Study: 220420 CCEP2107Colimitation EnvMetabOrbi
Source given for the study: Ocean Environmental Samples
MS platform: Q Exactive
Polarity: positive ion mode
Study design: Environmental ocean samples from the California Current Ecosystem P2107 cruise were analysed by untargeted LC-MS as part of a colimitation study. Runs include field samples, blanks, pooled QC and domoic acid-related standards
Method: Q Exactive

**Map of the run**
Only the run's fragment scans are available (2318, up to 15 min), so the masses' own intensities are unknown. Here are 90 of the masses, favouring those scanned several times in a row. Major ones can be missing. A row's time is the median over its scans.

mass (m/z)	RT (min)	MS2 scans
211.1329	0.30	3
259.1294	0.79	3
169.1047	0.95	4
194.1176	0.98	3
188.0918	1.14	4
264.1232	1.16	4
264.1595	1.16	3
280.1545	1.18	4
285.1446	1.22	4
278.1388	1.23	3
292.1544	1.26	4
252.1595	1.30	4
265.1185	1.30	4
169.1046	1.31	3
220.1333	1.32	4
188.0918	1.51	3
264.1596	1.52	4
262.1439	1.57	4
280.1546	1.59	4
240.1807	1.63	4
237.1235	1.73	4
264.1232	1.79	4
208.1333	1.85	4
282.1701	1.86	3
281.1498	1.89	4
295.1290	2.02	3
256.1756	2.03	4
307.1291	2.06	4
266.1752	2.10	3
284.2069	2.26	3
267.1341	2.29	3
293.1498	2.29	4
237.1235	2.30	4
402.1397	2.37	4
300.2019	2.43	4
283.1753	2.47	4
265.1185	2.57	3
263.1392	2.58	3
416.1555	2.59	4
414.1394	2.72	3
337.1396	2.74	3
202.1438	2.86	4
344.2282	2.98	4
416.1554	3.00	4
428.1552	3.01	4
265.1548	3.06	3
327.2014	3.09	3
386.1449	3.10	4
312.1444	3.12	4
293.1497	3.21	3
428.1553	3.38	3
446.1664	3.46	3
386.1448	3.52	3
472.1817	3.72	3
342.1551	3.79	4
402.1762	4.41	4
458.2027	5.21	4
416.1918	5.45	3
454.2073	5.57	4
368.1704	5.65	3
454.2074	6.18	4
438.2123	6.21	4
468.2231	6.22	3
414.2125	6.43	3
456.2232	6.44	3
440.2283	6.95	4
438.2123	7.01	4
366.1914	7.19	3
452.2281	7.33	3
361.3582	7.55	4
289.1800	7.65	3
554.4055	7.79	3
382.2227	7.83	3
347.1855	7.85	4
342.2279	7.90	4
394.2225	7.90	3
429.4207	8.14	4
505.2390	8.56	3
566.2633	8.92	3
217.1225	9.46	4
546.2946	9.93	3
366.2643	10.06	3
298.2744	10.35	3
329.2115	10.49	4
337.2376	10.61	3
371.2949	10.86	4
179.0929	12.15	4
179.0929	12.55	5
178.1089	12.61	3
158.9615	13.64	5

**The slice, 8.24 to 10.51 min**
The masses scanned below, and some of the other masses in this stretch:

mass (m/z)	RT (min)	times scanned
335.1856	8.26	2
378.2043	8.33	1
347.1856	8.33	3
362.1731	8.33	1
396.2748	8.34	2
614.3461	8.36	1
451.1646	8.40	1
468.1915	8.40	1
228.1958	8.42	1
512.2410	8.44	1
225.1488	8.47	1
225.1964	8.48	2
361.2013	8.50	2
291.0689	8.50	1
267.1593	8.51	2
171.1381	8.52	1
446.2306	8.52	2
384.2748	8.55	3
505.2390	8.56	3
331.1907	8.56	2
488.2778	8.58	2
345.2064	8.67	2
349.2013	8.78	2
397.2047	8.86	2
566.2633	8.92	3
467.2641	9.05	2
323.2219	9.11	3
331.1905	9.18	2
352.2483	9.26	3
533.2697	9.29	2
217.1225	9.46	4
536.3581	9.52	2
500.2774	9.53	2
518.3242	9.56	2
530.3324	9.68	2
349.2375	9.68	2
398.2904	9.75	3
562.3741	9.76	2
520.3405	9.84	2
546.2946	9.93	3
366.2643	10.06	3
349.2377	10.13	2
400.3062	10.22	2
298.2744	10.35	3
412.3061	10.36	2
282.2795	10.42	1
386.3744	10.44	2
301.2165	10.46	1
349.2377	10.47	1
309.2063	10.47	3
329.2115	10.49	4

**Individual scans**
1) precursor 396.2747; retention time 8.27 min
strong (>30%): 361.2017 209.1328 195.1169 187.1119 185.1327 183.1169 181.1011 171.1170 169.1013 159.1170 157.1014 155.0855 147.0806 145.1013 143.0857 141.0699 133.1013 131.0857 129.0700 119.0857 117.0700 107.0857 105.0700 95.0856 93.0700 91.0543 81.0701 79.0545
Ion C22H38NO5+, likely [M+NH4]+ of C22H34O5; structure open. Estimated probability 0.89.
Assigned peaks: 79.0545: C6H7+ | 81.0701: C6H9+ | 91.0543: C7H7+ | 93.0700: C7H9+ | 95.0856: C7H11+ | 105.0700: C8H9+ | 107.0857: C8H11+ | 117.0700: C9H9+ | 119.0857: C9H11+ | 129.0700: C10H9+ | 131.0857: C10H11+ | 133.1013: C10H13+ | 141.0699: C11H9+ | 143.0857: C11H11+ | 147.0806: C10H11O+ | 155.0855: C12H11+ | 157.1014: C12H13+ | 159.1170: C12H15+ | 169.1013: C13H13+ | 171.1170: C13H15+ | 181.1011: C14H13+ | 183.1169: C14H15+ | 185.1327: C14H17+ | 187.1119: C13H15O+ | 195.1169: C15H15+ | 209.1328: C16H17+

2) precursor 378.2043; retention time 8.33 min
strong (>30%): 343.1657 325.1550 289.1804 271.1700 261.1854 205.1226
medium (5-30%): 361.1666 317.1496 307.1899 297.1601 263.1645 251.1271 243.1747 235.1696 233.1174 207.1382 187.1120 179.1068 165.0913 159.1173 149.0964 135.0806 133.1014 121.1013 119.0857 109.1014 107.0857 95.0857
Tentative composition C18H33ClNO5+. Estimated probability 0.76.
Assigned peaks: 95.0857: C7H11+ | 107.0857: C8H11+ | 109.1014: C8H13+ | 119.0857: C9H11+ | 121.1013: C9H13+ | 133.1014: C10H13+ | 135.0806: C9H11O+ | 149.0964: C10H13O+ | 159.1173: C12H15+ | 165.0913: C10H13O2+ | 179.1068: C11H15O2+ | 187.1120: C13H15O+ | 205.1226: C13H17O2+ | 207.1382: C13H19O2+ | 235.1696: C15H23O2+ | 243.1747: C17H23O+ | 261.1854: C17H25O2+ | 263.1645: C16H23O3+

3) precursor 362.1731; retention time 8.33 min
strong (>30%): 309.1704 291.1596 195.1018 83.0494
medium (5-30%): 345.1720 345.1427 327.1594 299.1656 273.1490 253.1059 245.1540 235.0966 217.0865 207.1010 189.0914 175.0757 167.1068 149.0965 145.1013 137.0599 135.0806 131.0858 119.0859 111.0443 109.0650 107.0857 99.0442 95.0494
Formula candidates: C16H29NO6P+, score 0.69. Under C16H29NO6P+: fragment formulas: 217.0865 C13H13O3+, 207.1010 C12H15O3+, 195.1018 C11H15O3+, 189.0914 C12H13O2+, 175.0757 C11H11O2+, 167.1068 C10H15O2+, 149.0965 C10H13O+, 137.0599 C8H9O2+, 135.0806 C9H11O+, 131.0858 C10H11+, 119.0859 C9H11+, 111.0443 C6H7O2+, 109.0650 C7H9O+, 107.0857 C8H11+, 99.0442 C5H7O2+, 95.0494 C6H7O+, 83.0494 C5H7O+.

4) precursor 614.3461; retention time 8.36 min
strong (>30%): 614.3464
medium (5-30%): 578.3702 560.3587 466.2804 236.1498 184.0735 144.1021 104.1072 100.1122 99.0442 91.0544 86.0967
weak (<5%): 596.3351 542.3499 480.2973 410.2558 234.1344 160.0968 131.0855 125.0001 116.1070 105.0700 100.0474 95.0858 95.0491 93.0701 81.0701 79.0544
Losses from the precursor: H2O to 596.3351, HCl to 578.3702. Small ions: 160.0968 C7H14NO3+, 144.1021 C7H14NO2+, 131.0855 C10H11+, 116.1070 C6H14NO+, 105.0700 C8H9+, 104.1072 C5H14NO+, 100.1122 C6H14N+, 99.0442 C5H7O2+, 95.0858 C7H11+, 95.0491 C6H7O+, 93.0701 C7H9+, 91.0544 C7H7+, 86.0967 C5H12N+, 81.0701 C6H9+, 79.0544 C6H7+.

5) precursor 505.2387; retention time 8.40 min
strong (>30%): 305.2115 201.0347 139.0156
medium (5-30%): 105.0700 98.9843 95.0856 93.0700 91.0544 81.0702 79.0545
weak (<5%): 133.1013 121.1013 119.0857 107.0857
Small ions: 105.0700 C8H9+, 95.0856 C7H11+, 93.0700 C7H9+, 91.0544 C7H7+, 81.0702 C6H9+, 79.0545 C6H7+.

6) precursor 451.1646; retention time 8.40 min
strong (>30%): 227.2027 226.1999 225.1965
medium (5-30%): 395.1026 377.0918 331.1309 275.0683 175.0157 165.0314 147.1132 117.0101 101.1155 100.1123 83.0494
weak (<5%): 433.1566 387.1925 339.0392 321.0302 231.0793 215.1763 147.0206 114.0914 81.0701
Losses from the precursor: C4H8 to 395.1026. Small ions: 147.1132 C6H15N2O2+, 100.1123 C6H14N+, 83.0494 C5H7O+.

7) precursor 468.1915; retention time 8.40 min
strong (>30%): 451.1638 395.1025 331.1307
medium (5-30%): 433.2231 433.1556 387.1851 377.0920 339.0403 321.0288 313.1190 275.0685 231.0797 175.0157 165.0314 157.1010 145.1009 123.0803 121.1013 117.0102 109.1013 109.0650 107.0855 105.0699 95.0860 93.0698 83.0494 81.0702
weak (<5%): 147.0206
Small ions: 157.1010 C12H13+, 123.0803 C8H11O+, 121.1013 C9H13+, 109.1013 C8H13+, 109.0650 C7H9O+, 107.0855 C8H11+, 105.0699 C8H9+, 95.0860 C7H11+, 93.0698 C7H9+, 83.0494 C5H7O+, 81.0702 C6H9+.

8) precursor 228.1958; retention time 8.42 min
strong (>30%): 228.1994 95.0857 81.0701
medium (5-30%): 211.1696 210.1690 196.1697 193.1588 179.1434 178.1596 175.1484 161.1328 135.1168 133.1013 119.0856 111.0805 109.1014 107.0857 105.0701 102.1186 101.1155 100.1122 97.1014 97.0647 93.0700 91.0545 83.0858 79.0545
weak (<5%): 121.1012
Losses from the precursor: NH3 to 211.1696, CH4O to 196.1697, H2O + NH3 to 193.1588. Small ions: 111.0805 C7H11O+, 109.1014 C8H13+, 100.1122 C6H14N+, 97.1014 C7H13+, 97.0647 C6H9O+, 95.0857 C7H11+, 83.0858 C6H11+, 81.0701 C6H9+.

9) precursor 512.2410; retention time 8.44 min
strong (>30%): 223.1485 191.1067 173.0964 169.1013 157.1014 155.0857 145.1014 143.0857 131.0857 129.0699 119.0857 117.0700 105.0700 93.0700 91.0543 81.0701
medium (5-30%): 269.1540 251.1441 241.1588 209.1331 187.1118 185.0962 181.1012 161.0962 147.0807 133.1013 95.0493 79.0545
Formula candidates: C25H39NO8P+, score 0.72. Top candidate: [M+H]+ of C25H38NO8P. Under C25H39NO8P+: peaks explained: 269.1540 C18H21O2+, 251.1441 C18H19O+, 241.1588 C17H21O+, 223.1485 C17H19+, 209.1331 C16H17+, 191.1067 C12H15O2+, 187.1118 C13H15O+, 185.0962 C13H13O+, 181.1012 C14H13+, 173.0964 C12H13O+, 169.1013 C13H13+, 161.0962 C11H13O+, 157.1014 C12H13+, 155.0857 C12H11+, 147.0807 C10H11O+, 143.0857 C11H11+, 133.1013 C10H13+, 131.0857 C10H11+, 129.0699 C10H9+, 119.0857 C9H11+, 117.0700 C9H9+, 105.0700 C8H9+, 95.0493 C6H7O+, 93.0700 C7H9+, 91.0543 C7H7+, 81.0701 C6H9+, 79.0545 C6H7+.

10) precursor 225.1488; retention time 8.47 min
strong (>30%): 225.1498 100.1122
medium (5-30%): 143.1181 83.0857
Composition C13H21O3+; not identified further. This scan alone may not settle the call.

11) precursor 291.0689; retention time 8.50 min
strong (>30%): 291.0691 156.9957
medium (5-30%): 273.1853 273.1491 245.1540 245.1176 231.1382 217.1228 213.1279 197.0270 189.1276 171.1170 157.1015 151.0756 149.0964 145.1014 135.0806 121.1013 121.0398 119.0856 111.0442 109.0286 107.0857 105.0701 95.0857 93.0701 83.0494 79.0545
[M+H]+ of C15H14O4S; probably 4-((4-(Allyloxy)phenyl)sulfonyl)phenol, C=CCOc1ccc(S(=O)(=O)c2ccc(O)cc2)cc1 or a near isomer. Estimated probability 0.77.
Structure candidates for C15H14O4S [M+H]+, most likely first: 4-((4-(Allyloxy)phenyl)sulfonyl)phenol, C=CCOc1ccc(S(=O)(=O)c2ccc(O)cc2)cc1, p=0.28 | 4-(4-hydroxyphenyl)sulfonyl-2-prop-2-enylphenol, C=CCc1cc(S(=O)(=O)c2ccc(O)cc2)ccc1O, p=0.04 | 4-(4-prop-1-en-2-yloxyphenyl)sulfonylphenol, C=C(C)Oc1ccc(S(=O)(=O)c2ccc(O)cc2)cc1, p=0.03 | not listed, p=0.65
Assigned peaks: 79.0545: C6H7+ | 83.0494: C5H7O+ | 93.0701: C7H9+ | 95.0857: C7H11+ | 105.0701: C8H9+ | 107.0857: C8H11+ | 109.0286: C6H5O2+ | 111.0442: C6H7O2+ | 119.0856: C9H11+ | 135.0806: C9H11O+ | 151.0756: C9H11O2+ | 156.9957: C6H5O3S+ | 157.1015: C12H13+ | 171.1170: C13H15+ | 197.0270: C9H9O3S+ | 291.0691: C15H15O4S+ precursor

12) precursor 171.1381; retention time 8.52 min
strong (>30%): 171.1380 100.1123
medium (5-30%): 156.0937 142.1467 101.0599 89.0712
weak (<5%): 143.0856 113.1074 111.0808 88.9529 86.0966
Ion C10H19O2+, likely [M+H]+ of C10H18O2; structure open. Some main peaks are unassigned, so the spectrum may be mixed.

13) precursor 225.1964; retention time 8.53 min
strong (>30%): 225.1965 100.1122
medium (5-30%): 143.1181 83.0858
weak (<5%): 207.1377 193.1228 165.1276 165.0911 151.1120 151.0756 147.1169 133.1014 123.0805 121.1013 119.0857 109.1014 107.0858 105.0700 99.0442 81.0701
Likely Dicyclohexylurea, O=C(NC1CCCCC1)NC1CCCCC1 (C13H24N2O, [M+H]+). Estimated probability 0.71. Class: Organic carbonic acids and derivatives.
Structure candidates for C13H24N2O [M+H]+, most likely first: Dicyclohexylurea, O=C(NC1CCCCC1)NC1CCCCC1, p=0.71 | not listed, p=0.29
Assigned peaks: 83.0858: C6H11+ | 100.1122: C6H14N+ | 107.0858: C8H11+ | 119.0857: C9H11+ | 133.1014: C10H13+ | 143.1181: C7H15N2O+ | 147.1169: C11H15+ | 151.1120: C10H15O+ | 165.1276: C11H17O+ | 225.1965: C13H25N2O+ precursor

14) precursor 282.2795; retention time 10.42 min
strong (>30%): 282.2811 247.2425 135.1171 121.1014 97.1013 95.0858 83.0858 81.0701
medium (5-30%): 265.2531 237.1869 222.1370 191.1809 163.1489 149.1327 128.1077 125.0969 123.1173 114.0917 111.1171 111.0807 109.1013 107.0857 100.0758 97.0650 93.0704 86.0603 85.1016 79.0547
Composition C18H36NO+; not identified further. Estimated probability 1.00. Class: Fatty Acyls.
Assigned peaks: 79.0547: C6H7+ | 81.0701: C6H9+ | 83.0858: C6H11+ | 85.1016: C6H13+ | 86.0603: C4H8NO+ | 93.0704: C7H9+ | 95.0858: C7H11+ | 97.0650: C6H9O+ | 97.1013: C7H13+ | 100.0758: C5H10NO+ | 107.0857: C8H11+ | 109.1013: C8H13+ | 111.0807: C7H11O+ | 111.1171: C8H15+ | 114.0917: C6H12NO+ | 121.1014: C9H13+ | 123.1173: C9H15+ | 125.0969: C8H13O+ | 128.1077: C7H14NO+ | 135.1171: C10H15+ | 149.1327: C11H17+ | 247.2425: C18H31+ | 265.2531: C18H33O+ | 282.2811: C18H36NO+ precursor

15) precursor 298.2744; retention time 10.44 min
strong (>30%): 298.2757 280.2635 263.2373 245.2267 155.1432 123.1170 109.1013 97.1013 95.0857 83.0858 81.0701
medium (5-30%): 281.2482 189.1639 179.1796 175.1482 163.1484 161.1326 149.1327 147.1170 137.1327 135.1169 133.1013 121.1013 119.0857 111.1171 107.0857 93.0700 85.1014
Composition C18H36NO2+; not identified further. Estimated probability 1.00. Class: Fatty Acyls.
Assigned peaks: 81.0701: C6H9+ | 83.0858: C6H11+ | 85.1014: C6H13+ | 93.0700: C7H9+ | 95.0857: C7H11+ | 97.1013: C7H13+ | 107.0857: C8H11+ | 109.1013: C8H13+ | 111.1171: C8H15+ | 119.0857: C9H11+ | 121.1013: C9H13+ | 123.1170: C9H15+ | 133.1013: C10H13+ | 135.1169: C10H15+ | 137.1327: C10H17+ | 147.1170: C11H15+ | 149.1327: C11H17+ | 155.1432: C10H19O+ | 161.1326: C12H17+ | 163.1484: C12H19+ | 179.1796: C13H23+ | 245.2267: C18H29+ | 263.2373: C18H31O+ | 280.2635: C18H34NO+ | 281.2482: C18H33O2+ | 298.2757: C18H36NO2+ precursor

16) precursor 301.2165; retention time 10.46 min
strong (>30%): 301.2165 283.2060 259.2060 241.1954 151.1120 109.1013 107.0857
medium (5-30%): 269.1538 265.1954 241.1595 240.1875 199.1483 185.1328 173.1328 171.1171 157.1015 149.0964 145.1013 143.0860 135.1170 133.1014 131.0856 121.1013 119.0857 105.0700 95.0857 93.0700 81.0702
Composition C20H29O2+; not identified further. Estimated probability 1.00.
Assigned peaks: 81.0702: C6H9+ | 93.0700: C7H9+ | 95.0857: C7H11+ | 105.0700: C8H9+ | 107.0857: C8H11+ | 109.1013: C8H13+ | 119.0857: C9H11+ | 121.1013: C9H13+ | 131.0856: C10H11+ | 133.1014: C10H13+ | 135.1170: C10H15+ | 143.0860: C11H11+ | 149.0964: C10H13O+ | 151.1120: C10H15O+ | 157.1015: C12H13+ | 171.1171: C13H15+ | 173.1328: C13H17+ | 185.1328: C14H17+ | 199.1483: C15H19+ | 241.1595: C17H21O+ | 241.1954: C18H25+ | 259.2060: C18H27O+ | 265.1954: C20H25+ | 283.2060: C20H27O+ | 301.2165: C20H29O2+ precursor

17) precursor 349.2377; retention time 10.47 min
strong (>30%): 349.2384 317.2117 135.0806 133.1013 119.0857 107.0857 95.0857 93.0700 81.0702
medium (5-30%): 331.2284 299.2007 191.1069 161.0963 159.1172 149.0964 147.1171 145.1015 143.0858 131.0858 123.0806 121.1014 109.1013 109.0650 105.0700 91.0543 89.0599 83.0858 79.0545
Composition C21H33O4+; not identified further. Estimated probability 1.00.
Assigned peaks: 79.0545: C6H7+ | 81.0702: C6H9+ | 83.0858: C6H11+ | 91.0543: C7H7+ | 93.0700: C7H9+ | 95.0857: C7H11+ | 105.0700: C8H9+ | 107.0857: C8H11+ | 109.0650: C7H9O+ | 109.1013: C8H13+ | 119.0857: C9H11+ | 121.1014: C9H13+ | 123.0806: C8H11O+ | 131.0858: C10H11+ | 133.1013: C10H13+ | 135.0806: C9H11O+ | 143.0858: C11H11+ | 147.1171: C11H15+ | 149.0964: C10H13O+ | 159.1172: C12H15+ | 161.0963: C11H13O+ | 191.1069: C12H15O2+ | 299.2007: C20H27O2+ | 317.2117: C20H29O3+ | 349.2384: C21H33O4+ precursor

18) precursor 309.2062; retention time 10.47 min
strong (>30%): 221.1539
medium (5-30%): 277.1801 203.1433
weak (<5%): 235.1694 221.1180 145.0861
Composition C18H29O4+; not identified further. Estimated probability 0.98.
Assigned peaks: 203.1433: C14H19O+ | 221.1539: C14H21O2+ | 277.1801: C17H25O3+

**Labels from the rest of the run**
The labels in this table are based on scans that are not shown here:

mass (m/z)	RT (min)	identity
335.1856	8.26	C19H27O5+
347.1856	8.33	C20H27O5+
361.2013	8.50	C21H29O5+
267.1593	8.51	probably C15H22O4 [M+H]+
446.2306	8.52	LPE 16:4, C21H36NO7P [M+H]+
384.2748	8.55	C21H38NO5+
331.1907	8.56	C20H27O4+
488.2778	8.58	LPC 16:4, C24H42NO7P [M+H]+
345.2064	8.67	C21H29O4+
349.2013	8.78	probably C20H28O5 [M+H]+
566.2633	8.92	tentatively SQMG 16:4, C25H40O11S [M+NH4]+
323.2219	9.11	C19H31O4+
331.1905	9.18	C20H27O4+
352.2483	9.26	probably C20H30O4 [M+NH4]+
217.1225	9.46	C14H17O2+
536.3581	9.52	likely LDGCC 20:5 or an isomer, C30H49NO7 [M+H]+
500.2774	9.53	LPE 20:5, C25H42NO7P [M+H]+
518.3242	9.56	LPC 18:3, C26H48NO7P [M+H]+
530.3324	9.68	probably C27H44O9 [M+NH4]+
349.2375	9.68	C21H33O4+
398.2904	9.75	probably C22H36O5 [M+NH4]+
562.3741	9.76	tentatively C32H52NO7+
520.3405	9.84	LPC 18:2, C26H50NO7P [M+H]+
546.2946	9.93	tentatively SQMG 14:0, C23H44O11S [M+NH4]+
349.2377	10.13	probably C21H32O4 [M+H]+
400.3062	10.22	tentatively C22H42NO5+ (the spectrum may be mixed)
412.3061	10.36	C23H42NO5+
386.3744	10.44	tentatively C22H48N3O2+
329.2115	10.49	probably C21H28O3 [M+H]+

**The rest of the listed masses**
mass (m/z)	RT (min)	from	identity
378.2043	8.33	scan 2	tentatively C18H33ClNO5+
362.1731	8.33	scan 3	unlabelled
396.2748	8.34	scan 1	probably C22H34O5 [M+NH4]+
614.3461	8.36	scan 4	unlabelled
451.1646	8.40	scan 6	unlabelled
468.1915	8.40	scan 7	unlabelled
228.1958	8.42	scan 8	unlabelled
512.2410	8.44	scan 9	unlabelled
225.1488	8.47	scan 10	probably C13H21O3+
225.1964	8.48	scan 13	likely Dicyclohexylurea, C13H24N2O [M+H]+, usually a lab contaminant
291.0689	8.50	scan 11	likely 4-((4-(Allyloxy)phenyl)sulfonyl)phenol or an isomer, C15H14O4S [M+H]+, usually a lab contaminant
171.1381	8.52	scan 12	probably C10H18O2 [M+H]+ (the spectrum may be mixed)
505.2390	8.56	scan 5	unlabelled
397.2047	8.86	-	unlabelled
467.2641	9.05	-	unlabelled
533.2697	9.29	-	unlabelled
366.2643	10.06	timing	probably [M+NH4]+ of the molecule that gives 349.2377 (C21H32O4)
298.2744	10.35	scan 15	C18H36NO2+
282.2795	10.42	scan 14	C18H36NO+
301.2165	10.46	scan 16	C20H29O2+
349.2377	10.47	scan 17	C21H33O4+
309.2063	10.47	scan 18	C18H29O4+

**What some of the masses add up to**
- At 10.13 min, 2 masses probably come from one molecule, C21H32O4: 349.2377 [M+H]+ and 366.2643 [M+NH4]+.